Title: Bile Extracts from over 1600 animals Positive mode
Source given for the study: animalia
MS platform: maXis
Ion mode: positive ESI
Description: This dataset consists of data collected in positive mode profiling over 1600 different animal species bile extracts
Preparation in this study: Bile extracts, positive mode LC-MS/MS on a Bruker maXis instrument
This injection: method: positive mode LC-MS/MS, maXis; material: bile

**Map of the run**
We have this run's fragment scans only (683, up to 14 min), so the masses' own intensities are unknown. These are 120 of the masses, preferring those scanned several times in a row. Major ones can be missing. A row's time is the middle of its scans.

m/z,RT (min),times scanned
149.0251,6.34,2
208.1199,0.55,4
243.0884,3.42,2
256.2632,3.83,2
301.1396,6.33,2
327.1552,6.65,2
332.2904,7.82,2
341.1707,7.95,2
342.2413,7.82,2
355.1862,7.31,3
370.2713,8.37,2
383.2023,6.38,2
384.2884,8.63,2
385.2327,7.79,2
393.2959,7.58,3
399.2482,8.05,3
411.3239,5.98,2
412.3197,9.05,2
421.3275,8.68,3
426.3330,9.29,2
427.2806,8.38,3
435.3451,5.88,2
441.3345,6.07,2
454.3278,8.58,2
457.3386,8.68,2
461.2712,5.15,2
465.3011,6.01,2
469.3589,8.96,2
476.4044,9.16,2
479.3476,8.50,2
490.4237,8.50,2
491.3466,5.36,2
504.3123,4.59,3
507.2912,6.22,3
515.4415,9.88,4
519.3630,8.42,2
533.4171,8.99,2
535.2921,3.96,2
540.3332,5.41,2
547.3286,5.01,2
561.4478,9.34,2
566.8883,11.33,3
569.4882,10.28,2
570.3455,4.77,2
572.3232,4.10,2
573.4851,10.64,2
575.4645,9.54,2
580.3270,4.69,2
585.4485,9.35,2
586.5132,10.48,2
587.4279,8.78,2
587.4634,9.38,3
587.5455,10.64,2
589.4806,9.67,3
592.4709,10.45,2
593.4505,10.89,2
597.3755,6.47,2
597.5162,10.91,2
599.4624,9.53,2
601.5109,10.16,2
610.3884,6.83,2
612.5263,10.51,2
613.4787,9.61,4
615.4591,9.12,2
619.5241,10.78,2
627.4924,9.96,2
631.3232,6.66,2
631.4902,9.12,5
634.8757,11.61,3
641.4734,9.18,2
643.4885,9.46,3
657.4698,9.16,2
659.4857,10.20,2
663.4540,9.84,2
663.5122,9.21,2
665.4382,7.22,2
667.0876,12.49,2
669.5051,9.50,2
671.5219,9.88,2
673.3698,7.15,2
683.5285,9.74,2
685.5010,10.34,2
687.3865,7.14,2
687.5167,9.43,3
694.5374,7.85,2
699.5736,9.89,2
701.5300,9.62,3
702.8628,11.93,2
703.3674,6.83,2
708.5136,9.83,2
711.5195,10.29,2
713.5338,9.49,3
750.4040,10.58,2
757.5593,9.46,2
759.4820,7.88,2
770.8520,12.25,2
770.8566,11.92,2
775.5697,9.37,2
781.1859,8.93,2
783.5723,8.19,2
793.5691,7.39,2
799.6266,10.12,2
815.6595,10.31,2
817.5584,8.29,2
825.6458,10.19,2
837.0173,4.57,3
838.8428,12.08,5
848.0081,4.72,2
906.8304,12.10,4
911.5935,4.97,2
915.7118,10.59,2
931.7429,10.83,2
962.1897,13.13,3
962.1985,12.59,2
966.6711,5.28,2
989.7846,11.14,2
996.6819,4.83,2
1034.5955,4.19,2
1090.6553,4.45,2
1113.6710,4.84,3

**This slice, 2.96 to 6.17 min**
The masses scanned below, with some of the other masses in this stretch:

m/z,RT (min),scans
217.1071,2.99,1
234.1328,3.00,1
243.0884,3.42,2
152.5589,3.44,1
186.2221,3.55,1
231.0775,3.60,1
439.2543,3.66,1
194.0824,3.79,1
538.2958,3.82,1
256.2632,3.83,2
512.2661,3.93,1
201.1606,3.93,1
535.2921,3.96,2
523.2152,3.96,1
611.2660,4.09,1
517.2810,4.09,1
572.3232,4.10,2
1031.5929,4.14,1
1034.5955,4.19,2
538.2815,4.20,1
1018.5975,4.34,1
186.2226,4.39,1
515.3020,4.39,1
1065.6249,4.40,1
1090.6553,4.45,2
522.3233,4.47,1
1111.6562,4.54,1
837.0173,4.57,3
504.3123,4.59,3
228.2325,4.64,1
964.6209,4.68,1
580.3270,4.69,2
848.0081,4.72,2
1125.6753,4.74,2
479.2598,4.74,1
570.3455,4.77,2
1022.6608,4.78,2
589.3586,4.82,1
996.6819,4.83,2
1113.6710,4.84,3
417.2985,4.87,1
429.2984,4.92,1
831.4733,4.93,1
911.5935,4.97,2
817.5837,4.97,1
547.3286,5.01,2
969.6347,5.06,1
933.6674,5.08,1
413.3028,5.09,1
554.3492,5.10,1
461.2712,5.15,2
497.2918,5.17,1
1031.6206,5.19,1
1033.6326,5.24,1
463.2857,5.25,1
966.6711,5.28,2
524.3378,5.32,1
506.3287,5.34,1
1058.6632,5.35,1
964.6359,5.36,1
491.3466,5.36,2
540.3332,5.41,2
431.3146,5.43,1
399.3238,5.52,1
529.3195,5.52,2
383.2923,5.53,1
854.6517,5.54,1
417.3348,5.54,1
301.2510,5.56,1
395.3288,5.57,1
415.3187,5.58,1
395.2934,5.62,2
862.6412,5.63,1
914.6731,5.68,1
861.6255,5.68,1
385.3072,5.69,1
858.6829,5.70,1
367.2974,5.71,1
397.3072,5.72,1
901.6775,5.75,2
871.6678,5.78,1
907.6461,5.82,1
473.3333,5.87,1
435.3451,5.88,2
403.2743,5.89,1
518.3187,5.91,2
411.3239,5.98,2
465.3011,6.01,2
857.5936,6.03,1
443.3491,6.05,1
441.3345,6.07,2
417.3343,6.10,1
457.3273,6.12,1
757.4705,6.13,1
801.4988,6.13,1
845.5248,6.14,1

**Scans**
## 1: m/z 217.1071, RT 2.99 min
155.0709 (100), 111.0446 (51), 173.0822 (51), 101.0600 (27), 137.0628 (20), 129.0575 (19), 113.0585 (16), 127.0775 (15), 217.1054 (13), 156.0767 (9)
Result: [M+H]+ of C10H16O5; a weak lead is Lactone G (AA-DEG), O=C1CCCCC(=O)OCCOCCO1 or something close to it.
Peak formulas, by exact mass:
101.0600 C5H9O2+
111.0446 C6H7O2+
113.0585 C6H9O2+
155.0709 C8H11O3+ (C2H6O2 lost)
173.0822 C8H13O4+ (C2H4O lost)
217.1054 precursor
Candidates, with the chance of each:
Lactone G (AA-DEG), O=C1CCCCC(=O)OCCOCCO1 as [M+H]+ 0.31
bis(2-hydroxyethyl) hexanedioate, O=C(CCCCC(=O)OCCO)OCCO as [M+H-H2O]+ 0.21
something else 0.48

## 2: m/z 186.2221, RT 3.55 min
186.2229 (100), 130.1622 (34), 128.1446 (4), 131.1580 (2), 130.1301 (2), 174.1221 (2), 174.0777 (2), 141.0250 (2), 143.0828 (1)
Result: By mass alone: 128.1446 C8H18N+. Formula: undetermined. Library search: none.

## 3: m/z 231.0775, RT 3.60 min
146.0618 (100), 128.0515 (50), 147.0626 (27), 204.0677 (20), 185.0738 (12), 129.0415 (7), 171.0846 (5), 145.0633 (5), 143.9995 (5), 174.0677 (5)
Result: Neutral losses: HCN to 204.0677, CH2O2 to 185.0738. Candidate ion formulas, none certain: C9H15N2O3S+ 0.33. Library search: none.

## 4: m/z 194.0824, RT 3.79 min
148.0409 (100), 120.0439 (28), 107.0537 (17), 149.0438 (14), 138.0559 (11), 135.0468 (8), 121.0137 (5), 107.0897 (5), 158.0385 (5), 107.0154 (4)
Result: Neutral losses: C2H6O to 148.0409. Candidate ion formulas, none certain: C7H16NO3S+ 0.10. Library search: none.

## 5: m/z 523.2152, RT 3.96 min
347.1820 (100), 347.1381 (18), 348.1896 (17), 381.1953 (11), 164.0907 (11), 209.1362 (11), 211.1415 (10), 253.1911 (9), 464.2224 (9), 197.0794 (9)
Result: Tentative composition C25H40KO7S+. Another ion of the same compound would help confirm this.
Peak formulas, by exact mass:
197.0794 C10H13O4+
253.1911 C14H30KO+
381.1953 C17H33O7S+

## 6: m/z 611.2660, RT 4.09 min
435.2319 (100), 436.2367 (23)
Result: Tentative composition C29H48KO9S+. Another ion of the same compound would help confirm this.
Peak formulas, by exact mass:
435.2319 C23H40KO3S+

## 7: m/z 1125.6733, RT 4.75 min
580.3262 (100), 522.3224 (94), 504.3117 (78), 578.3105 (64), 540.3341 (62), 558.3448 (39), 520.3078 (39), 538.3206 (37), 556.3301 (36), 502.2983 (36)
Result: Tentative composition C54H101N4O16S2+. Another ion of the same compound would help confirm this. Much of the strong signal is not assigned to this ion.

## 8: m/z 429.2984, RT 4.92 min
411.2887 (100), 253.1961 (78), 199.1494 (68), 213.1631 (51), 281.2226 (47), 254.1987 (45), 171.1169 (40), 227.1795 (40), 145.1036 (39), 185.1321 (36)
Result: Ion formula C27H41O4+; adduct and structure open. Likely class: Steroids and steroid derivatives.
Peak formulas, by exact mass:
171.1169 C13H15+
185.1321 C14H17+
199.1494 C15H19+
213.1631 C16H21+
227.1795 C17H23+
253.1961 C19H25+
411.2887 C27H39O3+ (H2O lost)
Candidates for C27H44O6 [M+H-2H2O]+, with the chance of each:
CC(CC=CC(CO)C(=O)O)C1CCC2C3C(O)CC4CC(O)CCC4(C)C3CC(O)C12C 0.07
CC(C=CC(O)C(C)C(=O)O)C1CCC2C3C(O)CC4CC(O)CCC4(C)C3CC(O)C12C (in silico) 0.04
something else 0.89

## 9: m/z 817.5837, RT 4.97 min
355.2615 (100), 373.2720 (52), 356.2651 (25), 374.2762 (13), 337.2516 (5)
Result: Ion formula C48H81O10+; adduct and structure open. Likely class: Steroids and steroid derivatives.
Peak formulas, by exact mass:
337.2516 C24H33O+
355.2615 C24H35O2+
373.2720 C24H37O3+

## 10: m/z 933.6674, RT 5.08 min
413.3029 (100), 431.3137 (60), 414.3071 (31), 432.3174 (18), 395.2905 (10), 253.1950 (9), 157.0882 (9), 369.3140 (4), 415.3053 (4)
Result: Ion formula C54H93O12+; adduct and structure open. Likely class: Steroids and steroid derivatives.
Peak formulas, by exact mass:
253.1950 C19H25+
369.3140 C26H41O+
395.2905 C27H39O2+
413.3029 C27H41O3+
431.3137 C27H43O4+

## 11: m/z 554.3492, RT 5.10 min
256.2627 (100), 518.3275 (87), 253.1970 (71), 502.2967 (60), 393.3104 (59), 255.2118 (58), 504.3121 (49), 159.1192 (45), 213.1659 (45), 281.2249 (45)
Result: The ion is best explained as C30H52NO6S+.
Peak formulas, by exact mass:
159.1192 C9H19S+
213.1659 C13H25S+
256.2627 C16H34NO+
281.2249 C21H29+
502.2967 C29H44NO4S+
504.3121 C29H46NO4S+
518.3275 C30H48NO4S+ (2 H2O lost)

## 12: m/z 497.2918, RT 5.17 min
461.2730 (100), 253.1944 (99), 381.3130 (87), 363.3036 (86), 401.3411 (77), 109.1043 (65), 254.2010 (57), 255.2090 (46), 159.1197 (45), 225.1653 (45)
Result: Ion formula C27H45O6S+; adduct and structure open. Another ion of the same compound would help confirm this.
Peak formulas, by exact mass:
159.1197 C9H19S+
253.1944 C19H25+
255.2090 C19H27+
401.3411 C27H45O2+ (O4S lost)
461.2730 C27H41O4S+ (2 H2O lost)

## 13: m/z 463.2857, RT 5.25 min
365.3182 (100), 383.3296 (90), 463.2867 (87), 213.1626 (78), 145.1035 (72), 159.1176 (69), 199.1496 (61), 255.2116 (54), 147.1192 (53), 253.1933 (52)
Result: Level 3: related to the [M+H-2H2O]+ ion of CARP toxin, CC(CCCC(CO)COS(=O)(=O)O)C1CCC2C3C(O)CC4CC(O)CCC4(C)C3CC(O)C12C, with -H2O2 (-34.0055 Da). Ion formula C27H43O4S+. The link is tentative.
Peak formulas, by exact mass:
145.1035 C8H17S+
147.1192 C8H19S+
159.1176 C12H15+
213.1626 C16H21+
253.1933 C19H25+
365.3182 C27H41+ (H2O4S lost)
383.3296 C27H43O+ (SO3 lost)
463.2867 precursor

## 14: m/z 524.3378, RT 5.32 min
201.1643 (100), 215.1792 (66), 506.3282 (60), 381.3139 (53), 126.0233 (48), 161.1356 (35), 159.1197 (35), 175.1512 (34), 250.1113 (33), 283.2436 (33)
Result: [M+H-H2O]+ of C29H51NO6S; a weak lead is 3alpha,7alpha-dihydroxy-5beta-cholestan-26-oyl taurine, CC(CCCC(C)C1CCC2C3C(O)CC4CC(O)CCC4(C)C3CCC12C)C(=O)NCCS(=O)(=O)O or something close to it. Likely class: Steroids and steroid derivatives.
Peak formulas, by exact mass:
126.0233 C2H8NO3S+
159.1197 C9H19S+
161.1356 C9H21S+
175.1512 C10H23S+
201.1643 C15H21+
215.1792 C16H23+
250.1113 C10H20NO4S+
381.3139 C27H41O+
506.3282 C29H48NO4S+ (H2O lost)
Candidates for C29H51NO6S [M+H-H2O]+, with the chance of each:
3alpha,7alpha-dihydroxy-5beta-cholestan-26-oyl taurine, CC(CCCC(C)C1CCC2C3C(O)CC4CC(O)CCC4(C)C3CCC12C)C(=O)NCCS(=O)(=O)O 0.41
something else 0.59

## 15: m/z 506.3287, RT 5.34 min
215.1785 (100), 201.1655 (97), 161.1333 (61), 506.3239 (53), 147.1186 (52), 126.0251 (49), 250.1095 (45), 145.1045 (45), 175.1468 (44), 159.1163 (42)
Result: Appears at about the same time as scan 14, and the two masses fit one molecule, C29H51NO6S, as [M+H-H2O]+ there and [M+H-2H2O]+ here. So this ion is probably C29H48NO4S+.
Peak formulas, by exact mass:
145.1045 C8H17S+
147.1186 C8H19S+
159.1163 C12H15+
161.1333 C12H17+
175.1468 C13H19+
201.1655 C12H25S+
215.1785 C16H23+
250.1095 C10H20NO4S+
506.3239 precursor

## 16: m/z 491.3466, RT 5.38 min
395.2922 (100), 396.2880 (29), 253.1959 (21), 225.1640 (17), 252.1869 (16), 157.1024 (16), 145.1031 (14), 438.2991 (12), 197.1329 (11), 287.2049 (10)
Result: Formula: undetermined. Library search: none.

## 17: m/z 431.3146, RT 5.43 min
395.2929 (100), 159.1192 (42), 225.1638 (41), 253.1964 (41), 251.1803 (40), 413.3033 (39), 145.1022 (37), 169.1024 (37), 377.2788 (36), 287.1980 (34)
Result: Ion formula C27H43O4+; adduct and structure open.
Peak formulas, by exact mass:
145.1022 C11H13+
169.1024 C13H13+
225.1638 C17H21+
253.1964 C19H25+
287.1980 C19H27O2+
395.2929 C27H39O2+ (2 H2O lost)
413.3033 C27H41O3+ (H2O lost)

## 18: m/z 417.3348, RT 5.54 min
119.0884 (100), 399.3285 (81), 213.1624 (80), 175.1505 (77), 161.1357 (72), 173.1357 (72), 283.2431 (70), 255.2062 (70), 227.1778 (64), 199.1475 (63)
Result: Ion formula C27H45O3+; adduct and structure open. Much of the strong signal is not assigned to this ion.

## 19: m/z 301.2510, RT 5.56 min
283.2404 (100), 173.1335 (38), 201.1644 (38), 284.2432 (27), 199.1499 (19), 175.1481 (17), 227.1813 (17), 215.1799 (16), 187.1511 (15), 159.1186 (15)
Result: Ion formula C21H33O+; adduct and structure open.
Peak formulas, by exact mass:
173.1335 C13H17+
175.1481 C13H19+
201.1644 C15H21+
215.1799 C16H23+ (C5H10O lost)
227.1813 C17H23+ (C4H10O lost)
283.2404 C21H31+ (H2O lost)

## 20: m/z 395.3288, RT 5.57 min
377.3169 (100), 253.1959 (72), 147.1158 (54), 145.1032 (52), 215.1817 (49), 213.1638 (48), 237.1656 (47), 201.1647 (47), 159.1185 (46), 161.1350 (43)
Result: Tentative composition C28H43O+. Likely class: Steroids and steroid derivatives. A better scan would help confirm this.
Peak formulas, by exact mass:
147.1158 C11H15+
201.1647 C15H21+
213.1638 C16H21+
237.1656 C18H21+
253.1959 C19H25+
377.3169 C28H41+ (H2O lost)

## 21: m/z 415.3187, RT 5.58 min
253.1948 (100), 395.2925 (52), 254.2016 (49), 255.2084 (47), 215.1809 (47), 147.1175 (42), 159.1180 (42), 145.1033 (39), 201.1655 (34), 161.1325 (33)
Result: Ion formula C27H43O3+; adduct and structure open. Likely class: Steroids and steroid derivatives.
Peak formulas, by exact mass:
147.1175 C11H15+
159.1180 C12H15+
161.1325 C12H17+
215.1809 C16H23+
253.1948 C19H25+
255.2084 C19H27+

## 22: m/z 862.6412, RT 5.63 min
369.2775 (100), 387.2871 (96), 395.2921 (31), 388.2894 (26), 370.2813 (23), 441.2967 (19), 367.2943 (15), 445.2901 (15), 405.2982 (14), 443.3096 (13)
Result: Ion formula C50H88NO10+; adduct and structure open. Another ion of the same compound would help confirm this.
Peak formulas, by exact mass:
369.2775 C25H37O2+
387.2871 C25H39O3+
395.2921 C27H39O2+
405.2982 C25H41O4+
441.2967 C28H41O4+

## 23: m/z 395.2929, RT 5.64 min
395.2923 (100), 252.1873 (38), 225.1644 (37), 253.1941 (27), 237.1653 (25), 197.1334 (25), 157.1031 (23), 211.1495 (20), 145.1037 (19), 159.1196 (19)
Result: Tentative composition C27H39O2+. Likely class: Steroids and steroid derivatives.
Peak formulas, by exact mass:
197.1334 C15H17+
211.1495 C16H19+
225.1644 C17H21+
237.1653 C18H21+
253.1941 C19H25+
395.2923 precursor

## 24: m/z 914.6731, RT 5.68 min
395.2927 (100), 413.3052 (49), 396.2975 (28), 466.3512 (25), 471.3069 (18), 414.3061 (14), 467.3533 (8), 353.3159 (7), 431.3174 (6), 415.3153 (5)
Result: Tentative composition C54H92NO10+. Another ion of the same compound would help confirm this.
Peak formulas, by exact mass:
395.2927 C27H39O2+
413.3052 C27H41O3+
466.3512 C27H48NO5+

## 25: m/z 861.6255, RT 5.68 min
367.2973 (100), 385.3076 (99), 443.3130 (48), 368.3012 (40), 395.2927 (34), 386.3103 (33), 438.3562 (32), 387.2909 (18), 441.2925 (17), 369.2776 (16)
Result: Ion C48H82N6NaO6+, likely [2M+Na]+ of C24H41N3O3; structure open. Another ion of the same compound would help confirm this.

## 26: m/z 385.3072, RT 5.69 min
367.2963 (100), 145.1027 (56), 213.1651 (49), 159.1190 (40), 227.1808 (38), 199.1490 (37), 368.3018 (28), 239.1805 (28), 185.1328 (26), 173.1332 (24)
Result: Ion formula C26H41O2+; adduct and structure open. Likely class: Steroids and steroid derivatives.
Peak formulas, by exact mass:
173.1332 C13H17+
185.1328 C14H17+
199.1490 C15H19+
213.1651 C16H21+
227.1808 C17H23+
239.1805 C18H23+
367.2963 C26H39O+ (H2O lost)

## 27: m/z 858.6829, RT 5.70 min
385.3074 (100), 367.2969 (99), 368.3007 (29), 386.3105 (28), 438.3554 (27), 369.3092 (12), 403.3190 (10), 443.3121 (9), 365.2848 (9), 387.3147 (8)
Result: Ion C52H92NO8+, likely [2M+NH4]+ of C26H44O4; structure open. Likely class: Steroids and steroid derivatives. Another ion of the same compound would help confirm this.
Peak formulas, by exact mass:
365.2848 C26H37O+
367.2969 C26H39O+
385.3074 C26H41O2+
403.3190 C26H43O3+
438.3554 C26H48NO4+
443.3121 C28H43O4+

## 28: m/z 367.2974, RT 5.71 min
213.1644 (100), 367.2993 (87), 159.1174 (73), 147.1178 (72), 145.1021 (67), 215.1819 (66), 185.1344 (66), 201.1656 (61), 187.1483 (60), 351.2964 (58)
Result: Ion formula C26H39O+; adduct and structure open. Another ion of the same compound would help confirm this.

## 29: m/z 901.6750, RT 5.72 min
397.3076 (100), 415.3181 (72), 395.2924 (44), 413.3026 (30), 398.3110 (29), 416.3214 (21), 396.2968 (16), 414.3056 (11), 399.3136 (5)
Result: Ion formula C54H93O10+; adduct and structure open.
Peak formulas, by exact mass:
395.2924 C27H39O2+
397.3076 C27H41O2+
413.3026 C27H41O3+
415.3181 C27H43O3+

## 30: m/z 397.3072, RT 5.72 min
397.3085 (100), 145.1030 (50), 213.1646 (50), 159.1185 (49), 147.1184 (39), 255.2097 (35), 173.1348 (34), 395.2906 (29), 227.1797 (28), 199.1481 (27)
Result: Formula: undetermined. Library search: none.

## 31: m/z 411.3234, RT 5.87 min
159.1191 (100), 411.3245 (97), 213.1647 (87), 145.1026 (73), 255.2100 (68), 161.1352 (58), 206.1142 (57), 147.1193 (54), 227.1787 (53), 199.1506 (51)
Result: Formula: undetermined. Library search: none.

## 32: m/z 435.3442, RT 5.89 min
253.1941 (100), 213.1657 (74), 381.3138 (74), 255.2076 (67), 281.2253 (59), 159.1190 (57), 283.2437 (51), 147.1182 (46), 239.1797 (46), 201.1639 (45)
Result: Ion C27H47O4+, likely [M+H]+ of C27H46O4; structure open. Much of the strong signal is not assigned to this ion.

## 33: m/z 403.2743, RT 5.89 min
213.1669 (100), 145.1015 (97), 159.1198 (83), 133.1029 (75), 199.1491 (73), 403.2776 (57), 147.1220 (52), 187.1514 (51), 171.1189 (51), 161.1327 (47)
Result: By mass alone: 161.1327 C12H17+, 145.1015 C11H13+. Candidate ion formulas, none certain: C19H39N4O3S+ 0.13. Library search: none.

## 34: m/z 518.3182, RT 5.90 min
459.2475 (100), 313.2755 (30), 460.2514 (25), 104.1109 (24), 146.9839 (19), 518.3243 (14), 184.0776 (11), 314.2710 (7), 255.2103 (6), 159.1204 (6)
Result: Likely the lipid LPC 16:0 (C24H50NO7P, [M+Na]+).
Peak formulas, by exact mass:
146.9839 C4H4O4P+
314.2710 C18H36NO3+
459.2475 C21H41NaO7P+ (C3H9N lost)
518.3243 precursor

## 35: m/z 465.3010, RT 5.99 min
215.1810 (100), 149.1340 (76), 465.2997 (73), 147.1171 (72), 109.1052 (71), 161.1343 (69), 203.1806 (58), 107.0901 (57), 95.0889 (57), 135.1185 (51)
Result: Ion C27H45O4S+, likely [M+H-2H2O]+ of C27H48O6S; structure open. Likely class: Steroids and steroid derivatives.
Peak formulas, by exact mass:
147.1171 C11H15+
161.1343 C9H21S+
465.2997 precursor
Candidates, with the chance of each:
CC(CCCC(C)C1CCC2C3C(O)CC4CC(O)CCC4(C)C3CCC12C)COS(=O)(=O)O as [M+H-2H2O]+ (in silico) 0.10
CC(C)=CCCC(C)C1CCC2C3CC=C4CC(OS(=O)(=O)O)CCC4(C)C3CCC12C as [M+H]+ 0.07
CC(C)C(CCC(C)C1CCC2C3C(O)CC4CC(O)CCC4(C)C3CCC12C)OS(=O)(=O)O as [M+H-2H2O]+ 0.05
something else 0.78

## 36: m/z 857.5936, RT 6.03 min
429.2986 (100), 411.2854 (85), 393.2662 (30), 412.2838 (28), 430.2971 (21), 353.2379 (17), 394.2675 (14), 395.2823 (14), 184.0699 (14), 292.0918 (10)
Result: Tentative composition C54H81O8+. Another ion of the same compound would help confirm this.
Peak formulas, by exact mass:
393.2662 C23H37O5+
395.2823 C23H39O5+
411.2854 C27H39O3+
429.2986 C27H41O4+

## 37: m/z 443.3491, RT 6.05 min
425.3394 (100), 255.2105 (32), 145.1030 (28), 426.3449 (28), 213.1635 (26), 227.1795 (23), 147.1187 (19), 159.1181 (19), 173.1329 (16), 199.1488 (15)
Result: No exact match. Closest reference: trihydroxycholestanoic acid, CC(CCCC(C)C1CCC2C3C(O)CC4CC(O)CCC4(C)C3CC(O)C12C)C(=O)O ([M+H-2H2O]+ 415.3207), shifted by +28.0313 (+C2H4). That gives C29H47O3+.
Peak formulas, by exact mass:
159.1181 C12H15+
173.1329 C13H17+
199.1488 C15H19+
213.1635 C16H21+
227.1795 C17H23+
255.2105 C19H27+
425.3394 C29H45O2+ (H2O lost)

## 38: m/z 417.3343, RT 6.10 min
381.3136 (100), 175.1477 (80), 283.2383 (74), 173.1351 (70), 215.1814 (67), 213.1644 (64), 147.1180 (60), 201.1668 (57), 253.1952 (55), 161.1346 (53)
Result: Ion formula C27H45O3+; adduct and structure open. A better scan would help confirm this. Much of the strong signal is not assigned to this ion.

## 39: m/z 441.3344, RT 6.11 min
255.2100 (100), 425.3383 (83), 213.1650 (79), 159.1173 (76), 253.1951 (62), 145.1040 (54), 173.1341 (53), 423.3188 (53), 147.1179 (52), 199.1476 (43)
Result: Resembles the [M+H-2H2O]+ spectrum of Anhydroscymnol (CC(CCC1OCC1CO)C1CCC2C3C(O)CC4CC(O)CCC4(C)C3CC(O)C12C, m/z 415.3207); the precursor differs by +C2H2. That gives C29H45O3+. The formula is firmer than the structure.
Peak formulas, by exact mass:
147.1179 C11H15+
159.1173 C12H15+
199.1476 C15H19+
213.1650 C16H21+
253.1951 C19H25+
255.2100 C19H27+

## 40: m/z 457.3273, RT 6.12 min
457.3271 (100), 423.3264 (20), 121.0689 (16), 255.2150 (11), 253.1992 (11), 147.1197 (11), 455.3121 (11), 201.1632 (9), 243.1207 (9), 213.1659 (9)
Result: Ion formula C29H45O4+; adduct and structure open. A better scan would help confirm this.

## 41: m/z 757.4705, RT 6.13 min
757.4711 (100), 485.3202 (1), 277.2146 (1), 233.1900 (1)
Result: Ion C38H70NaO13+, likely [M+Na]+ of C38H70O13; structure open. Another ion of the same compound would help confirm this.
Peak formulas, by exact mass:
233.1900 C16H25O+
757.4711 precursor

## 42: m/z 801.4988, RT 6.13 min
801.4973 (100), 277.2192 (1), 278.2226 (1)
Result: Tentative composition C40H74NaO14+. Another ion of the same compound would help confirm this.

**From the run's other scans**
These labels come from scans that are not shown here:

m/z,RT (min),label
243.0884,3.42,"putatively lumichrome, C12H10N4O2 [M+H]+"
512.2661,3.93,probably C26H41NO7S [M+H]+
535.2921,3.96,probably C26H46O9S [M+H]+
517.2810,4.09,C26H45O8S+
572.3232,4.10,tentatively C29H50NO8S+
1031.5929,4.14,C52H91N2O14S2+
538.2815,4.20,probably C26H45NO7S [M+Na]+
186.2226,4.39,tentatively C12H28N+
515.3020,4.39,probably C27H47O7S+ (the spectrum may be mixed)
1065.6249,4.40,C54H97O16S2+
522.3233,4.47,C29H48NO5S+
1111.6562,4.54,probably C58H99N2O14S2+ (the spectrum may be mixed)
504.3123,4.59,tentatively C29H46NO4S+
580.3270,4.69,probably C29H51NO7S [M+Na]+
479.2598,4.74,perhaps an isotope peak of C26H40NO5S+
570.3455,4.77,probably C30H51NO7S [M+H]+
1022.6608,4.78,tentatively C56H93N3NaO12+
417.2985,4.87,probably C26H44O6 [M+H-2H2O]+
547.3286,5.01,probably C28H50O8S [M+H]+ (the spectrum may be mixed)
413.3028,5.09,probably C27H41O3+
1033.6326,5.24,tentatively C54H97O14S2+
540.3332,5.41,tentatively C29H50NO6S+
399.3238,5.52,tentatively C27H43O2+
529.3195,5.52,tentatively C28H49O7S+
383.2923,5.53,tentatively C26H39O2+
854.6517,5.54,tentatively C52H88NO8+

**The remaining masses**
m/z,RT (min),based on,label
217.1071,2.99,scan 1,"tentatively Lactone G (AA-DEG) or an isomer, C10H16O5 [M+H]+, usually a lab contaminant"
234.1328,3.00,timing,"probably [M+NH4]+ of the molecule that gives 217.1071 (tentatively Lactone G (AA-DEG) or an isomer), usually a lab contaminant"
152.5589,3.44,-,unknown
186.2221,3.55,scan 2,unknown
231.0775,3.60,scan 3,unknown
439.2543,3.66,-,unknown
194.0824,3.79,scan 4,unknown
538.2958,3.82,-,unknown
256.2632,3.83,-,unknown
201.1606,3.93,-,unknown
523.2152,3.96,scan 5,tentatively C25H40KO7S+
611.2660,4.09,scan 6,tentatively C29H48KO9S+
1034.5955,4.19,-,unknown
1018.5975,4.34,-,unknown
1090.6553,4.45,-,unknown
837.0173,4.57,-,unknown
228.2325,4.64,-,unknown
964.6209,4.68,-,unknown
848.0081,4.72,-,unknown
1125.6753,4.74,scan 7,tentatively C54H101N4O16S2+ (the spectrum may be mixed)
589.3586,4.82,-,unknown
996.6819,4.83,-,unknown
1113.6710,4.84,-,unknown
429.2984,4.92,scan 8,C27H41O4+
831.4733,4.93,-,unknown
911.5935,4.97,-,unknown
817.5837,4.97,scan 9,C48H81O10+
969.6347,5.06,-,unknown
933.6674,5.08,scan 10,C54H93O12+
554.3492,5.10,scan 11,C30H52NO6S+
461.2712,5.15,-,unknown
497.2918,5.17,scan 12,probably C27H45O6S+
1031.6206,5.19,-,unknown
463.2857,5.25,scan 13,C27H43O4S+
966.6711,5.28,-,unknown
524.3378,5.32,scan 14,"tentatively 3alpha,7alpha-dihydroxy-5beta-cholestan-26-oyl taurine or an isomer, C29H51NO6S [M+H-H2O]+"
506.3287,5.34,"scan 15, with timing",probably [M+H-2H2O]+ of the molecule that gives 524.3378 (C29H51NO6S)
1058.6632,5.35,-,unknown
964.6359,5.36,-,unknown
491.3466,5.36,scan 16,unknown
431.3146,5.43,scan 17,C27H43O4+
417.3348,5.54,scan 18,probably C27H45O3+ (the spectrum may be mixed)
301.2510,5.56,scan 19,C21H33O+
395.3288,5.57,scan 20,tentatively C28H43O+
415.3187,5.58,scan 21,C27H43O3+
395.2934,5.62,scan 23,tentatively C27H39O2+
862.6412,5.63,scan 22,probably C50H88NO10+
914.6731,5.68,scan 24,tentatively C54H92NO10+
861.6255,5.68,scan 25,probably C24H41N3O3 [2M+Na]+
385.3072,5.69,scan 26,C26H41O2+
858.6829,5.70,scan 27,probably C26H44O4 [2M+NH4]+
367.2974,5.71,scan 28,probably C26H39O+
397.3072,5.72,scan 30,unknown
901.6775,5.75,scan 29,C54H93O10+
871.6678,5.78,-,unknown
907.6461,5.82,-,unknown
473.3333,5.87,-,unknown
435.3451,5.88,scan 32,probably C27H46O4 [M+H]+ (the spectrum may be mixed)
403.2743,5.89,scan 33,unknown
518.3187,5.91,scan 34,"likely LPC 16:0, C24H50NO7P [M+Na]+"
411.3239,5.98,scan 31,unknown
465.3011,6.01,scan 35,probably C27H48O6S [M+H-2H2O]+
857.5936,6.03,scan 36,tentatively C54H81O8+
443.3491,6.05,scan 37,C29H47O3+
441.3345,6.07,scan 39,C29H45O3+
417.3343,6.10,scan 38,probably C27H45O3+ (the spectrum may be mixed)
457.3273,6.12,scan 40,probably C29H45O4+
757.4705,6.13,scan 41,probably C38H70O13 [M+Na]+
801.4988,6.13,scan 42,tentatively C40H74NaO14+
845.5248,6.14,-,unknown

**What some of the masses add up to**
- At 2.99 min, 2 masses probably come from one molecule, tentatively Lactone G (AA-DEG) or an isomer (C10H16O5), usually a lab contaminant: 217.1071 [M+H]+ and 234.1328 [M+NH4]+.
- At 5.32 min, 2 masses probably come from one molecule, tentatively 3alpha,7alpha-dihydroxy-5beta-cholestan-26-oyl taurine or an isomer (C29H51NO6S): 524.3378 [M+H-H2O]+ and 506.3287 [M+H-2H2O]+.